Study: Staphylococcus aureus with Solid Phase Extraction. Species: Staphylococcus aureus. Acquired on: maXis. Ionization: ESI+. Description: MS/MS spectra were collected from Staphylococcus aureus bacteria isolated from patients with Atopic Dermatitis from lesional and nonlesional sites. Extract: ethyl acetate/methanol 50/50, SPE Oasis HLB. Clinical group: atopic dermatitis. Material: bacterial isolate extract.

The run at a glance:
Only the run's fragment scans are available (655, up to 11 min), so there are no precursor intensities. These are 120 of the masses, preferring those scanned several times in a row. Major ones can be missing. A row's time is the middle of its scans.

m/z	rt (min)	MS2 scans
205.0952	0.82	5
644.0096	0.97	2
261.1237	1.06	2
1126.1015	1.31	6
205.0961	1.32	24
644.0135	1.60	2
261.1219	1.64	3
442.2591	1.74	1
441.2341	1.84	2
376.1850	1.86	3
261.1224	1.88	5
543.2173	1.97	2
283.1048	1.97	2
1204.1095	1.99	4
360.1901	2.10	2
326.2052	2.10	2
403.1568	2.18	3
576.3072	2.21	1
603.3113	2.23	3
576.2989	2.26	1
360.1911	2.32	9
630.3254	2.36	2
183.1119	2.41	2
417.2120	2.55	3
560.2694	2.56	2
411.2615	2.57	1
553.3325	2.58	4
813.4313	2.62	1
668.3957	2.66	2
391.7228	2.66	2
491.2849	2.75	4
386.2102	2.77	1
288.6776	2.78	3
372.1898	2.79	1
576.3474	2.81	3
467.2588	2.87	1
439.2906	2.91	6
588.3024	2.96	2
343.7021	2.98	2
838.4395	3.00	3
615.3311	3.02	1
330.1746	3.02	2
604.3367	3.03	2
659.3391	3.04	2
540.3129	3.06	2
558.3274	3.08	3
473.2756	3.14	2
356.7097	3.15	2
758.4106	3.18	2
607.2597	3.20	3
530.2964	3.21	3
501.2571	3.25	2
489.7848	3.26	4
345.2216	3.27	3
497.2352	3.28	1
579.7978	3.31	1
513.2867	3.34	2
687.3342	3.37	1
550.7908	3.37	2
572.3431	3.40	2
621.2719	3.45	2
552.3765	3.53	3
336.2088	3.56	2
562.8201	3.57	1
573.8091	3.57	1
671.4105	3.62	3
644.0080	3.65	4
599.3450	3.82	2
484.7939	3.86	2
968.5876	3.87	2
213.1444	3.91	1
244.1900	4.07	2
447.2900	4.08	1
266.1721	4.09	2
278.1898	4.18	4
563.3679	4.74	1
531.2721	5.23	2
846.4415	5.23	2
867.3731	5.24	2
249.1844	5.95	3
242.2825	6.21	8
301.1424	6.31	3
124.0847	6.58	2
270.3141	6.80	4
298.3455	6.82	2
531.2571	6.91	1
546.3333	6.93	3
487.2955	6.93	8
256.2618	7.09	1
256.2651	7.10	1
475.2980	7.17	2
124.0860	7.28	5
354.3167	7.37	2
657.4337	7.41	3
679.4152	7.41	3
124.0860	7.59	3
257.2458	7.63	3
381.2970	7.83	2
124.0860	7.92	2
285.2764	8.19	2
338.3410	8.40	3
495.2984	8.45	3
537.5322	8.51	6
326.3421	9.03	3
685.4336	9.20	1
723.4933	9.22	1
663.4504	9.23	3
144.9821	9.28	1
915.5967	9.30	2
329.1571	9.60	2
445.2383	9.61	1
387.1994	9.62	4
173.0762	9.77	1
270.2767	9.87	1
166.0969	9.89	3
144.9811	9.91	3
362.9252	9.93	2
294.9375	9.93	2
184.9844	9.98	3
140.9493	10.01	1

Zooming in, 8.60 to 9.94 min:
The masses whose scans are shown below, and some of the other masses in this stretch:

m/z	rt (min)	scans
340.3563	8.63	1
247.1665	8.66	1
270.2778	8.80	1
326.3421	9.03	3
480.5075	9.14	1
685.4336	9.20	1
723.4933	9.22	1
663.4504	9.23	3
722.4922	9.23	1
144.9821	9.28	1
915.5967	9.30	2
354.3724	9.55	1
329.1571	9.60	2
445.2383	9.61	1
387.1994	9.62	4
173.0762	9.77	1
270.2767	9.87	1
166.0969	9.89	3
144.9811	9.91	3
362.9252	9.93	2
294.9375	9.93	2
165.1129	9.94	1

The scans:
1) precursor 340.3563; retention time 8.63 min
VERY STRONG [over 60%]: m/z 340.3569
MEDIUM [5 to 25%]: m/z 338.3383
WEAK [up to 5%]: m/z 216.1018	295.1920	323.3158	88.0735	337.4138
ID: The ion is C22H46NO+. This scan alone may not settle the call.

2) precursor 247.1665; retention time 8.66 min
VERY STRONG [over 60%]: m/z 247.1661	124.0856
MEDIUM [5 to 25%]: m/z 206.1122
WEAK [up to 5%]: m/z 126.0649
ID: Tentative composition C12H19N6+. This scan alone may not settle the call.

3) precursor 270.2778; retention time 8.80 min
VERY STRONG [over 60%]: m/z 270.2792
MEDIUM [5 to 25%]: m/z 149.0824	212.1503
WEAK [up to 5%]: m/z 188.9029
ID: Tentative composition C17H36NO+. May be an in-source fragment.

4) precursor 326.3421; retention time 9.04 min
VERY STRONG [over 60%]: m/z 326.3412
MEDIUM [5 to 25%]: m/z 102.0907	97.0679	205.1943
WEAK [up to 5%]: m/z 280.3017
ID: Tentative composition C21H44NO+.

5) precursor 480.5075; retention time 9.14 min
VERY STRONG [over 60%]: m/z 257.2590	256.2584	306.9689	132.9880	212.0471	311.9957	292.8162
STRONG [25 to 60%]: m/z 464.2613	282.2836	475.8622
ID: Tentative composition C32H66NO+. This scan alone may not settle the call.

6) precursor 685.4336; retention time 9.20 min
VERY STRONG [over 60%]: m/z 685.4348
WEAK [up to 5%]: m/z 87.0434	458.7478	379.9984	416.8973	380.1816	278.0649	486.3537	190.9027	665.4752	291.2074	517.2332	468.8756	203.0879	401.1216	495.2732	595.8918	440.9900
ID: The ion is C42H63NaO4P+. This ion alone may not settle the call.

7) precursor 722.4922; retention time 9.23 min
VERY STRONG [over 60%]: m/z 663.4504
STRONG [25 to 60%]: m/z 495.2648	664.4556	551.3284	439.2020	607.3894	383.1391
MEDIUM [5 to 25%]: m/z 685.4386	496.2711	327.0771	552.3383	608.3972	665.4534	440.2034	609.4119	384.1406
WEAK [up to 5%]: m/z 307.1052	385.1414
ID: Tentative composition C44H69NO5P+.

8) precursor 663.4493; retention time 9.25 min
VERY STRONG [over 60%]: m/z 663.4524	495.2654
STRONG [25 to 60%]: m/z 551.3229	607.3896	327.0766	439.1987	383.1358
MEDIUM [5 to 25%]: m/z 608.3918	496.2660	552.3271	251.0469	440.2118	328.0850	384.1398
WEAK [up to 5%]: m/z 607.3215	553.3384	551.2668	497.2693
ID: Putatively Tris(2,4-di-tert-butylphenyl)phosphate (C42H63O4P, [M+H]+): CC(C)(C)c1cc(C(C)(C)C)ccc1OP(=O)(Oc1ccc(C(C)(C)C)cc1C(C)(C)C)Oc1ccc(C(C)(C)C)cc1C(C)(C)C

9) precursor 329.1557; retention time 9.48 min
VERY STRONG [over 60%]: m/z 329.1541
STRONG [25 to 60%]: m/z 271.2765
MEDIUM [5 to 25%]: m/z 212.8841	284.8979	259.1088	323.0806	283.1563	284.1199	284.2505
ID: Tentative composition C15H25N2O4S+. This scan alone may not settle the call.

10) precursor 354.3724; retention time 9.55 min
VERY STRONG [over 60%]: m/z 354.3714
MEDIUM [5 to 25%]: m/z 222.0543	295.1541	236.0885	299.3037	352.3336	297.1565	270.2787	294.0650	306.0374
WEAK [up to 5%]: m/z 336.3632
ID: Tentative composition C23H48NO+. This scan alone may not settle the call.

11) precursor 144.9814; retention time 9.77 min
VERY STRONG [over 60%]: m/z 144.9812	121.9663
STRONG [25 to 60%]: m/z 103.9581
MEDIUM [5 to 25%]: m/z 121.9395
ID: Tentative composition C5H2N2NaS+. This scan alone may not settle the call. Some main peaks are unassigned, so the spectrum may be mixed.

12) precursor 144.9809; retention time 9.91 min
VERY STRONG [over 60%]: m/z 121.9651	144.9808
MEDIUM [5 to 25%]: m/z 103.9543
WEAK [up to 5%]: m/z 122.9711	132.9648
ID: Reads as inorganic or metal-containing ion.

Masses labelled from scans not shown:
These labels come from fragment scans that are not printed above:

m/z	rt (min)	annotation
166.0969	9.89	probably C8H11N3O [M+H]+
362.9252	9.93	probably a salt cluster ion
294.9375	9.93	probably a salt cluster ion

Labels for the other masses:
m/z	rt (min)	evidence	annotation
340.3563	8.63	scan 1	probably C22H46NO+
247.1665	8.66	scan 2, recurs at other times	tentatively C12H19N6+ (perhaps background, or a peak's tail)
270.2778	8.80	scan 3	tentatively C17H36NO+
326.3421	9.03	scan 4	tentatively C21H44NO+
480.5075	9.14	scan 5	tentatively C32H66NO+
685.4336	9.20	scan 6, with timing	probably [M+Na]+ of the molecule that gives 663.4504 (putatively Tris(2,4-di-tert-butylphenyl)phosphate), usually a lab contaminant
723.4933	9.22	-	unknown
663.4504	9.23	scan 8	putatively Tris(2,4-di-tert-butylphenyl)phosphate, C42H63O4P [M+H]+, usually a lab contaminant
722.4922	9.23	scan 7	tentatively C44H69NO5P+
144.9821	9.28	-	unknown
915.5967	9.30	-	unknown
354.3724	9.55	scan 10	tentatively C23H48NO+
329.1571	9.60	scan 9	tentatively C15H25N2O4S+
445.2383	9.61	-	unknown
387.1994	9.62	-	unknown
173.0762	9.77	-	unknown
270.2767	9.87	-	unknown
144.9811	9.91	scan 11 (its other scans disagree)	tentatively C5H2N2NaS+ (the spectrum may be mixed)
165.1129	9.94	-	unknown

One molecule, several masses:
- At 9.23 min, 2 masses probably come from one molecule, putatively Tris(2,4-di-tert-butylphenyl)phosphate (C42H63O4P), usually a lab contaminant: 663.4504 [M+H]+ and 685.4336 [M+Na]+.